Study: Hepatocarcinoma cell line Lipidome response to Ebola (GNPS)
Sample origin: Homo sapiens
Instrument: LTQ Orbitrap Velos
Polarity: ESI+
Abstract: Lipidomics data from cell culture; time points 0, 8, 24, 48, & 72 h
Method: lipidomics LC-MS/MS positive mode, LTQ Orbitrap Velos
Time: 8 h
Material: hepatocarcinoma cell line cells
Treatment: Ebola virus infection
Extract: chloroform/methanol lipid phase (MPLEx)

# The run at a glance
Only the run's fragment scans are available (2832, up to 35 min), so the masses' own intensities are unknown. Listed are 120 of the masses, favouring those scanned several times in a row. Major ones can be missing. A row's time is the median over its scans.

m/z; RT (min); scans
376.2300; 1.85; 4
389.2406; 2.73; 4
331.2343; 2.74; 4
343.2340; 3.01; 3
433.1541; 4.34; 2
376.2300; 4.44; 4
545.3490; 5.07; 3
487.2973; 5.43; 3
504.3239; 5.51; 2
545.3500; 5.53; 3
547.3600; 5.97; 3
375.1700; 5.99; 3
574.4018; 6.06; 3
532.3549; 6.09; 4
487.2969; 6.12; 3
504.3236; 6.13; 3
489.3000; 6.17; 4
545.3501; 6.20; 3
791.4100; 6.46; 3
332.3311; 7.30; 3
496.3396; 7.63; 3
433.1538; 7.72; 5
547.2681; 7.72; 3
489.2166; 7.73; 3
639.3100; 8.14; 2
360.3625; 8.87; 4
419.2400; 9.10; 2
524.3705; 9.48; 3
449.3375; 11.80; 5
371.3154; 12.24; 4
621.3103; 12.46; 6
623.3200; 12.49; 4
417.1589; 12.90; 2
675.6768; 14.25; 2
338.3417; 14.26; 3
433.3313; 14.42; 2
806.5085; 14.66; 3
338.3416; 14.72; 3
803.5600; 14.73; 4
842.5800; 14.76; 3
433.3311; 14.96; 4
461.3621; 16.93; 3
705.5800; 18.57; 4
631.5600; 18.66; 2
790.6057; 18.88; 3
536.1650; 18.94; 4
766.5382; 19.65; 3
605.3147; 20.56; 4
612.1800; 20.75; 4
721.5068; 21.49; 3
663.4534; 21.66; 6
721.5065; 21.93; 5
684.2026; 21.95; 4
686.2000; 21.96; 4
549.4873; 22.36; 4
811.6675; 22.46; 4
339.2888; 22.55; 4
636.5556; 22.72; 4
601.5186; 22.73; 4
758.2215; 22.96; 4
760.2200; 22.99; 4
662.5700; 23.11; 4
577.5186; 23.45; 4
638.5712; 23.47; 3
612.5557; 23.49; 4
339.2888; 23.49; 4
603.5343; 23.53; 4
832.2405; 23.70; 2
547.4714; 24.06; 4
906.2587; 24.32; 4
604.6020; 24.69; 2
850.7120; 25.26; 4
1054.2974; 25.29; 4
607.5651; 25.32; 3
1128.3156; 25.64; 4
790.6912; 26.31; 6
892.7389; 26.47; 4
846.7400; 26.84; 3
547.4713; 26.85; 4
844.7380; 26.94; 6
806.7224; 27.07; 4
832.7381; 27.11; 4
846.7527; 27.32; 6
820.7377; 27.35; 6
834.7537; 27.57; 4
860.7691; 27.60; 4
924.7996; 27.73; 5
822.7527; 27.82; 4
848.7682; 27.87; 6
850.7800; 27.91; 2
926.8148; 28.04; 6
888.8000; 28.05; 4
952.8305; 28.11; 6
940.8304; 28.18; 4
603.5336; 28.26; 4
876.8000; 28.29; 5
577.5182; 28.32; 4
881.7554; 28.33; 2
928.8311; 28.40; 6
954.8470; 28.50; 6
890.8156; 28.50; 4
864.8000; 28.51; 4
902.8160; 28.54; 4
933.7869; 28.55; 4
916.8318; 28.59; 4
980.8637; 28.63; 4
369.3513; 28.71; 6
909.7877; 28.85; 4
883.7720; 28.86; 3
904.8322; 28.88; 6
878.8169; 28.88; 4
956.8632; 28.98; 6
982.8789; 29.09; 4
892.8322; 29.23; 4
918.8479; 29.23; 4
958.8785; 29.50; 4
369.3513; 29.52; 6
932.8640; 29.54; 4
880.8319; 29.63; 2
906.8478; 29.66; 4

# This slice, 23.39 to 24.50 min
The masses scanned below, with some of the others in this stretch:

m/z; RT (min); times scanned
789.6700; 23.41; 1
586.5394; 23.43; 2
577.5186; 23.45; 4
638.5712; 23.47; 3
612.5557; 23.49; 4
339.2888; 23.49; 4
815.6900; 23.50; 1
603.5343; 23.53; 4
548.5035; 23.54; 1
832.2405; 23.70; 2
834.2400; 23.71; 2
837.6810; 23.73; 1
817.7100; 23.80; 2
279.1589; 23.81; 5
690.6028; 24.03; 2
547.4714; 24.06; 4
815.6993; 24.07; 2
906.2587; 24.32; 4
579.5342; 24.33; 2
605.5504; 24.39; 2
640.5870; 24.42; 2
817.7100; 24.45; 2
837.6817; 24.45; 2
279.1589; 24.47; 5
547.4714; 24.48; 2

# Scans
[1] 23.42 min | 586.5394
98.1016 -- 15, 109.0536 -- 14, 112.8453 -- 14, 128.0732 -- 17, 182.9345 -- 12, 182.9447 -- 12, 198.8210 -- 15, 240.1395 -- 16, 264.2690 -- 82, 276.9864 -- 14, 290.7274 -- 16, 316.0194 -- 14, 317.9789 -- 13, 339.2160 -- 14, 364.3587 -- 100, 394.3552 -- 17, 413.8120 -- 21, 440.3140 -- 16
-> Best ion formula, uncertain: C35H72NO5+.

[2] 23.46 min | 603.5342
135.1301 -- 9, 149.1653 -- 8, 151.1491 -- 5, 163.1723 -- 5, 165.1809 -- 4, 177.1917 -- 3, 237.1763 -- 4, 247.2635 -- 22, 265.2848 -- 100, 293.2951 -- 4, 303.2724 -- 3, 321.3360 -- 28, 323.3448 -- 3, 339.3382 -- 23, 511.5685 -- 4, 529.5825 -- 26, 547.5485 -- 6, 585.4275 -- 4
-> Best ion formula, uncertain: C39H71O4+. Much of the strong signal is not assigned to this ion.

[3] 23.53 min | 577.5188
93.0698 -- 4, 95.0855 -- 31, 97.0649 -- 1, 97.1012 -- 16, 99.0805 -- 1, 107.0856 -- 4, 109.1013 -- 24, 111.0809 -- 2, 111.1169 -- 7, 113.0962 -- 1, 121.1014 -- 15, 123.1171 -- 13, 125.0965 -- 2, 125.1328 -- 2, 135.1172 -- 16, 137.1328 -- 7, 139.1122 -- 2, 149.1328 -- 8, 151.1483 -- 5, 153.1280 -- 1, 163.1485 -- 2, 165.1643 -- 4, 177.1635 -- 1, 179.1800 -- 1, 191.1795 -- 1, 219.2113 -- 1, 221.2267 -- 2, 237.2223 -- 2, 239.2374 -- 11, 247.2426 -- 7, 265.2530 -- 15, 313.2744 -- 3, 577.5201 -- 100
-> Ion formula C37H69O4+; adduct and structure open. Confidence 1.00. Class: Glycerolipids.
Peak assignments:
- 577.5201 precursor
- 313.2744 C19H37O3+
- 265.2530 C18H33O+
- 247.2426 C18H31+
- 239.2374 C16H31O+
- 237.2223 C16H29O+
- 221.2267 C16H29+
- 165.1643 C12H21+
- 163.1485 C12H19+
- 153.1280 C10H17O+
- 151.1483 C11H19+
- 149.1328 C11H17+
- 139.1122 C9H15O+
- 137.1328 C10H17+
- 135.1172 C10H15+
- 125.1328 C9H17+
- 125.0965 C8H13O+
- 123.1171 C9H15+
- 121.1014 C9H13+
- 111.1169 C8H15+
- 111.0809 C7H11O+
- 109.1013 C8H13+
- 107.0856 C8H11+
- 97.1012 C7H13+
- 95.0855 C7H11+
- 93.0698 C7H9+

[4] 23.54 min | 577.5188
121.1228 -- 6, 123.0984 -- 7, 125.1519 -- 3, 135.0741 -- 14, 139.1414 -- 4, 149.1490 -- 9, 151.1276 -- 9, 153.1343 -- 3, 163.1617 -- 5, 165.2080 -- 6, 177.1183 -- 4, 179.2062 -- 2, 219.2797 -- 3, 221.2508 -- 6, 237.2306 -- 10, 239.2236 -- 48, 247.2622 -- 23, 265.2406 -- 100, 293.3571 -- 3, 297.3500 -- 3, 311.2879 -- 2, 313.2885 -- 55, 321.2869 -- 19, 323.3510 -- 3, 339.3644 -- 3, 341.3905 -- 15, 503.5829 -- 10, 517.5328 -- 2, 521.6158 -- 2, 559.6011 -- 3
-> Best ion formula, uncertain: C37H69O4+. A better scan would help confirm this.

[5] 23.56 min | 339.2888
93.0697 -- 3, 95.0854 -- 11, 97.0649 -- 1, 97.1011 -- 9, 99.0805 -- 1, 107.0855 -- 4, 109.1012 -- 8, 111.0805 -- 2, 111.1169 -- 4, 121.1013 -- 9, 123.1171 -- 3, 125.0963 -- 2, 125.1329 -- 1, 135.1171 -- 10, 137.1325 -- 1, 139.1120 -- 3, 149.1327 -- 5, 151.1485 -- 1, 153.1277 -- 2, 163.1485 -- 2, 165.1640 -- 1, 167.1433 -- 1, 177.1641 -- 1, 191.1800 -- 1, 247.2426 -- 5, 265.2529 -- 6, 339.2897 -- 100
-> Ion formula C21H39O3+; adduct and structure open. Confidence 1.00.
Peak assignments:
- 339.2897 precursor
- 265.2529 C18H33O+ (C3H6O2 lost)
- 247.2426 C18H31+ (C3H8O3 lost)
- 191.1800 C14H23+
- 177.1641 C13H21+
- 167.1433 C11H19O+
- 165.1640 C12H21+
- 163.1485 C12H19+
- 153.1277 C10H17O+
- 151.1485 C11H19+
- 149.1327 C11H17+
- 139.1120 C9H15O+
- 137.1325 C10H17+
- 135.1171 C10H15+
- 125.1329 C9H17+
- 125.0963 C8H13O+
- 123.1171 C9H15+
- 121.1013 C9H13+
- 111.1169 C8H15+
- 111.0805 C7H11O+
- 109.1012 C8H13+
- 107.0855 C8H11+
- 99.0805 C6H11O+
- 97.1011 C7H13+
- 97.0649 C6H9O+
- 95.0854 C7H11+
- 93.0697 C7H9+

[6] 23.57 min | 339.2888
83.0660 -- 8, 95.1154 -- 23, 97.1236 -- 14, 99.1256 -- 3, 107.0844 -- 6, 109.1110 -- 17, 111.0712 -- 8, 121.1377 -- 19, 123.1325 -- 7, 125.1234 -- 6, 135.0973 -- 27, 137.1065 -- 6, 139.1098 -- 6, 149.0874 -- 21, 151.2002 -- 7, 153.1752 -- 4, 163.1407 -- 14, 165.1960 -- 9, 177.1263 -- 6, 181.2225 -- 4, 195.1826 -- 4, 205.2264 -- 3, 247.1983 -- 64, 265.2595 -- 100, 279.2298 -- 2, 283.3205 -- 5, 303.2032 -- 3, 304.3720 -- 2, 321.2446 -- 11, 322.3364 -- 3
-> Best ion formula, uncertain: C21H39O3+. A better scan would help confirm this. Much of the strong signal is not assigned to this ion.

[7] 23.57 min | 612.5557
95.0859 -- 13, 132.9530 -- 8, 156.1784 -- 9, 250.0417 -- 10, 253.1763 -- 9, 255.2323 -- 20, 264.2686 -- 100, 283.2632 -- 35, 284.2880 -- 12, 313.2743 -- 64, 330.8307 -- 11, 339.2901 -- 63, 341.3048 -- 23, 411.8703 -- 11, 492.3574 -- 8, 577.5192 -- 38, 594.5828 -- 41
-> Ion formula C37H74NO5+; adduct and structure open. Confidence 1.00. Class: Glycerolipids.
Peak assignments:
- 577.5192 C37H69O4+ (H2O + NH3 lost)
- 341.3048 C21H41O3+
- 339.2901 C21H39O3+
- 313.2743 C19H37O3+
- 283.2632 C18H35O2+
- 264.2686 C18H34N+
- 255.2323 C16H31O2+
- 95.0859 C7H11+

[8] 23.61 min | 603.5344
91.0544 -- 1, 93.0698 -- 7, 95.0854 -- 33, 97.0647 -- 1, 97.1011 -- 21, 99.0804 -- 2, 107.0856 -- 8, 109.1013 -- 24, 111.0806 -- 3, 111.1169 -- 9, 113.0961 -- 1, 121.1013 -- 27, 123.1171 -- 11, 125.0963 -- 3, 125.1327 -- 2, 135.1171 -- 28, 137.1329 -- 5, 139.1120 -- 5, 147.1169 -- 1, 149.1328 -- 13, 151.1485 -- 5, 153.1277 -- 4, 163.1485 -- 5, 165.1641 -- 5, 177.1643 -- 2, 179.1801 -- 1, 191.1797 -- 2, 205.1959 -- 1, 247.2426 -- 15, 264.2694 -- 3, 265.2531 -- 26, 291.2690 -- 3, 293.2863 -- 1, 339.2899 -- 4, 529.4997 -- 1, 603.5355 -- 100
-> C39H71O4+; most likely C39H72O5 as [M+H-H2O]+. No structure assigned. Confidence 0.96. Class: Glycerolipids.
Peak assignments:
- 603.5355 precursor
- 339.2899 C21H39O3+
- 291.2690 C20H35O+
- 265.2531 C18H33O+
- 247.2426 C18H31+
- 191.1797 C14H23+
- 177.1643 C13H21+
- 165.1641 C12H21+
- 163.1485 C12H19+
- 153.1277 C10H17O+
- 151.1485 C11H19+
- 149.1328 C11H17+
- 139.1120 C9H15O+
- 137.1329 C10H17+
- 135.1171 C10H15+
- 125.1327 C9H17+
- 125.0963 C8H13O+
- 123.1171 C9H15+
- 121.1013 C9H13+
- 113.0961 C7H13O+
- 111.1169 C8H15+
- 111.0806 C7H11O+
- 109.1013 C8H13+
- 107.0856 C8H11+
- 99.0804 C6H11O+
- 97.1011 C7H13+
- 97.0647 C6H9O+
- 95.0854 C7H11+
- 93.0698 C7H9+

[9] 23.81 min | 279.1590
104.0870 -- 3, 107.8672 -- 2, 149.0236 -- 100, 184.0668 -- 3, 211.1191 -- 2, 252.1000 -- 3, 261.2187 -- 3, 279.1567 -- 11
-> C16H23O4+; most likely C16H22O4 as [M+H]+. No structure assigned. Confidence 0.92.
Peak assignments:
- 279.1567 precursor
- 149.0236 C8H5O3+
Possible structures for C16H22O4 [M+H]+ (probability):
- Diisobutyl phthalate, CC(C)COC(=O)c1ccccc1C(=O)OCC(C)C 0.29
- Dibutyl phthalate, CCCCOC(=O)c1ccccc1C(=O)OCCCC 0.08
- Octyl hydrogen phthalate, CCCCCCCCOC(=O)c1ccccc1C(=O)O 0.07
- something else 0.56

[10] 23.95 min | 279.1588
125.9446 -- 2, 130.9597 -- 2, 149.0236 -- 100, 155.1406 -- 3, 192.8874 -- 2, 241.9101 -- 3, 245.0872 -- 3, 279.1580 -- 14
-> C16H23O4+; most likely C16H22O4 as [M+H]+. No structure assigned. Confidence 0.95.
Peak assignments:
- 279.1580 precursor
- 149.0236 C8H5O3+
Possible structures for C16H22O4 [M+H]+ (probability):
- Dibutyl phthalate, CCCCOC(=O)c1ccccc1C(=O)OCCCC 0.29
- Diisobutyl phthalate, CC(C)COC(=O)c1ccccc1C(=O)OCC(C)C 0.07
- Octyl hydrogen phthalate, CCCCCCCCOC(=O)c1ccccc1C(=O)O 0.06
- something else 0.58

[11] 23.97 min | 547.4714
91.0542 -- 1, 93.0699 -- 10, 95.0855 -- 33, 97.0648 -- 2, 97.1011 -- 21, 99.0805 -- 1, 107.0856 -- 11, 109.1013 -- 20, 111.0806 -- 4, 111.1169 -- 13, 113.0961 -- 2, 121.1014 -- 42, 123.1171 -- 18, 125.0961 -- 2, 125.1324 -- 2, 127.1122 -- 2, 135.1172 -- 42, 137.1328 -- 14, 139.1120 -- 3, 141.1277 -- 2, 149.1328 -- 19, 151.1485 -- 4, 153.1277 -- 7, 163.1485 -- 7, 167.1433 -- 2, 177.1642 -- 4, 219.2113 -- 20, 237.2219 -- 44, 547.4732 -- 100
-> C35H63O4+; most likely C35H64O5 as [M+H-H2O]+. No structure assigned. Confidence 0.92. Class: Glycerolipids.
Peak assignments:
- 547.4732 precursor
- 237.2219 C16H29O+
- 219.2113 C16H27+
- 177.1642 C13H21+
- 167.1433 C11H19O+
- 163.1485 C12H19+
- 153.1277 C10H17O+
- 151.1485 C11H19+
- 149.1328 C11H17+
- 139.1120 C9H15O+
- 137.1328 C10H17+
- 135.1172 C10H15+
- 127.1122 C8H15O+
- 125.0961 C8H13O+
- 123.1171 C9H15+
- 121.1014 C9H13+
- 111.1169 C8H15+
- 111.0806 C7H11O+
- 109.1013 C8H13+
- 107.0856 C8H11+
- 97.1011 C7H13+
- 97.0648 C6H9O+
- 95.0855 C7H11+
- 93.0699 C7H9+

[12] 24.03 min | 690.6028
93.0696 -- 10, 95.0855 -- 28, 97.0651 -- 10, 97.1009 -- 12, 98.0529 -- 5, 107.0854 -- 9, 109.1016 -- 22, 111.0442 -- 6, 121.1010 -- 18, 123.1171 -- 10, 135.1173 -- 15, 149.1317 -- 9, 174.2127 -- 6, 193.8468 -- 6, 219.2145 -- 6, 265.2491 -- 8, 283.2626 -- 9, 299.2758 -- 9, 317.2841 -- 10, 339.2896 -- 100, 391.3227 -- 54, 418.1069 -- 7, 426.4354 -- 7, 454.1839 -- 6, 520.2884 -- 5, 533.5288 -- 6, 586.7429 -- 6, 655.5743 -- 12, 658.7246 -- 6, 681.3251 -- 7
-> C43H80NO5+; most likely C43H76O5 as [M+NH4]+. No structure assigned. Confidence 0.96. Class: Glycerolipids.
Peak assignments:
- 533.5288 C36H69O2+
- 391.3227 C25H43O3+
- 339.2896 C21H39O3+
- 317.2841 C22H37O+
- 283.2626 C18H35O2+
- 135.1173 C10H15+
- 123.1171 C9H15+
- 121.1010 C9H13+
- 111.0442 C6H7O2+
- 109.1016 C8H13+
- 107.0854 C8H11+
- 97.1009 C7H13+
- 97.0651 C6H9O+
- 95.0855 C7H11+
- 93.0696 C7H9+

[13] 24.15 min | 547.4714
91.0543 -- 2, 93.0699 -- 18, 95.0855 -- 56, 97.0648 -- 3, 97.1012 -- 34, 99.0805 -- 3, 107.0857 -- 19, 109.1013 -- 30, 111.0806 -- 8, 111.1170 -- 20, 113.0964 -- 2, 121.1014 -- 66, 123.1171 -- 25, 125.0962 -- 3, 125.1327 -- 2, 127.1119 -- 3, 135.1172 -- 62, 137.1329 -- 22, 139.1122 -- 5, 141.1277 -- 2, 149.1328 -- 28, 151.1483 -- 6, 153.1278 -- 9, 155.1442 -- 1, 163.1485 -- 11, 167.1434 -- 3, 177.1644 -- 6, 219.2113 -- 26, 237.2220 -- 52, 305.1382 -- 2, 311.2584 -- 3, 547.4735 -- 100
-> C35H63O4+; most likely C35H64O5 as [M+H-H2O]+. No structure assigned. Confidence 0.92. Class: Glycerolipids.
Peak assignments:
- 547.4735 precursor
- 311.2584 C19H35O3+
- 237.2220 C16H29O+
- 219.2113 C16H27+
- 177.1644 C13H21+
- 167.1434 C11H19O+
- 163.1485 C12H19+
- 153.1278 C10H17O+
- 151.1483 C11H19+
- 149.1328 C11H17+
- 139.1122 C9H15O+
- 137.1329 C10H17+
- 135.1172 C10H15+
- 127.1119 C8H15O+
- 125.0962 C8H13O+
- 123.1171 C9H15+
- 121.1014 C9H13+
- 111.1170 C8H15+
- 111.0806 C7H11O+
- 109.1013 C8H13+
- 107.0857 C8H11+
- 97.1012 C7H13+
- 97.0648 C6H9O+
- 95.0855 C7H11+
- 93.0699 C7H9+

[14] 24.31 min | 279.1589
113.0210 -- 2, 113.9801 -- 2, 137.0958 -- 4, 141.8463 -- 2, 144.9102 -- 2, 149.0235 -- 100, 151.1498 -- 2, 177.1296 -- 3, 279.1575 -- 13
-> C16H23O4+; most likely C16H22O4 as [M+H]+. No structure assigned. Confidence 0.96. Class: Benzene and substituted derivatives.
Peak assignments:
- 279.1575 precursor
- 149.0235 C8H5O3+
Possible structures for C16H22O4 [M+H]+ (probability):
- Dibutyl phthalate, CCCCOC(=O)c1ccccc1C(=O)OCCCC 0.46
- Diisobutyl phthalate, CC(C)COC(=O)c1ccccc1C(=O)OCC(C)C 0.07
- Octyl hydrogen phthalate, CCCCCCCCOC(=O)c1ccccc1C(=O)O 0.05
- something else 0.42

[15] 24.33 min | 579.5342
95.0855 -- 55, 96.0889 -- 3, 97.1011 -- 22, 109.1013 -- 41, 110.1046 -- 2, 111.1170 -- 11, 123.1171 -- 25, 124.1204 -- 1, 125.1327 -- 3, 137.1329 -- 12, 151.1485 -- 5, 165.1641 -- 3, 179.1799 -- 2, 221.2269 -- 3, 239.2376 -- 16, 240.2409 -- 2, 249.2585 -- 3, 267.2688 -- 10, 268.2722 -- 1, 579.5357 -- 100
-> Ion formula C37H71O4+; adduct and structure open. Confidence 1.00. Class: Glycerolipids.
Peak assignments:
- 579.5357 precursor
- 267.2688 C18H35O+
- 249.2585 C18H33+
- 239.2376 C16H31O+
- 221.2269 C16H29+
- 165.1641 C12H21+
- 151.1485 C11H19+
- 137.1329 C10H17+
- 125.1327 C9H17+
- 123.1171 C9H15+
- 111.1170 C8H15+
- 109.1013 C8H13+
- 97.1011 C7H13+
- 95.0855 C7H11+

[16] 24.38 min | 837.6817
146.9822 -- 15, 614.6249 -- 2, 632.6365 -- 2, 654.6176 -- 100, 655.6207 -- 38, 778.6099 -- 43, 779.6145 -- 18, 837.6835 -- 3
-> C47H95N2NaO6P+; most likely C47H95N2O6P as [M+Na]+. No structure assigned. Confidence 0.99. Class: Sphingolipids.
Peak assignments:
- 837.6835 precursor
- 778.6099 C44H86NNaO6P+ (C3H9N lost)
- 146.9822 C2H5NaO4P+

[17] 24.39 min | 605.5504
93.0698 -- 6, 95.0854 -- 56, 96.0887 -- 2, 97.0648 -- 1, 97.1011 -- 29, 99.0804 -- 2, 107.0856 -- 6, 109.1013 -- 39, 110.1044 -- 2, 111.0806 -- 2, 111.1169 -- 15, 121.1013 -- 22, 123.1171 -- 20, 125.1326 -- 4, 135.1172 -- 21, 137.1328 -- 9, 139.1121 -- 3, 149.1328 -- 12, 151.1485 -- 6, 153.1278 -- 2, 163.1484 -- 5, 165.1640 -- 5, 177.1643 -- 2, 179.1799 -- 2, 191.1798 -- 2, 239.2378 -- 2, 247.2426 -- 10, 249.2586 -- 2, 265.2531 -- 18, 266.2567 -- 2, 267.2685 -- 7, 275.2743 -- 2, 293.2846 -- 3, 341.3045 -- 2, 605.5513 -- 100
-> Ion formula C39H73O4+; adduct and structure open. Confidence 1.00. Class: Glycerolipids.
Peak assignments:
- 605.5513 precursor
- 293.2846 C20H37O+
- 267.2685 C18H35O+
- 265.2531 C18H33O+
- 249.2586 C18H33+
- 247.2426 C18H31+
- 239.2378 C16H31O+
- 165.1640 C12H21+
- 163.1484 C12H19+
- 151.1485 C11H19+
- 149.1328 C11H17+
- 139.1121 C9H15O+
- 137.1328 C10H17+
- 135.1172 C10H15+
- 125.1326 C9H17+
- 123.1171 C9H15+
- 121.1013 C9H13+
- 111.1169 C8H15+
- 109.1013 C8H13+
- 107.0856 C8H11+
- 97.1011 C7H13+
- 95.0854 C7H11+
- 93.0698 C7H9+

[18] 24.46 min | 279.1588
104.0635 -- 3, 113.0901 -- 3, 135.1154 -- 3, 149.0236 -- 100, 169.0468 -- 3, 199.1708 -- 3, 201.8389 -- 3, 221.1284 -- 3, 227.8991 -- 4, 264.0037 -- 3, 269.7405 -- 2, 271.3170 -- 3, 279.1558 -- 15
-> C16H23O4+; most likely C16H22O4 as [M+H]+. No structure assigned. Confidence 0.90. Class: Benzene and substituted derivatives.
Peak assignments:
- 149.0236 C8H5O3+
Possible structures for C16H22O4 [M+H]+ (probability):
- Dibutyl phthalate, CCCCOC(=O)c1ccccc1C(=O)OCCCC 0.21
- Diisobutyl phthalate, CC(C)COC(=O)c1ccccc1C(=O)OCC(C)C 0.08
- Octyl hydrogen phthalate, CCCCCCCCOC(=O)c1ccccc1C(=O)O 0.06
- something else 0.65

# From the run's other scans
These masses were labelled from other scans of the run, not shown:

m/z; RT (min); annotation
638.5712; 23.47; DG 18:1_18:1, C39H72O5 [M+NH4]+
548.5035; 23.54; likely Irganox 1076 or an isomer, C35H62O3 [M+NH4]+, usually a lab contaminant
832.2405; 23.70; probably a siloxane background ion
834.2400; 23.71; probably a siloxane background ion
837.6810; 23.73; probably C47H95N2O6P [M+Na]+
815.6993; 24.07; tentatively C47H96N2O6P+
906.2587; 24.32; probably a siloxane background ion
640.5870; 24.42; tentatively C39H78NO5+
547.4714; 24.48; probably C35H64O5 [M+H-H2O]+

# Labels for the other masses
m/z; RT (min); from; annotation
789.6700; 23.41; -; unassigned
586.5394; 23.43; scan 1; tentatively C35H72NO5+
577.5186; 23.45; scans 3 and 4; C37H69O4+
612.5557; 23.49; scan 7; C37H74NO5+
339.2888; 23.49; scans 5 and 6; C21H39O3+
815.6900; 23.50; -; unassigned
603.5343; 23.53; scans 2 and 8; probably C39H72O5 [M+H-H2O]+
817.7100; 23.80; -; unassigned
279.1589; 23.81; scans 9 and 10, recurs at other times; probably C16H22O4 [M+H]+ (perhaps background, or a peak's tail)
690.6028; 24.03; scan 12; probably C43H76O5 [M+NH4]+
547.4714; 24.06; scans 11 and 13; probably C35H64O5 [M+H-H2O]+
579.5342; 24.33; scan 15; C37H71O4+
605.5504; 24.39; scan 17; C39H73O4+
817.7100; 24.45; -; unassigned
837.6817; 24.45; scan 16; probably C47H95N2O6P [M+Na]+
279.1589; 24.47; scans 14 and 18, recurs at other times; probably C16H22O4 [M+H]+ (perhaps background, or a peak's tail)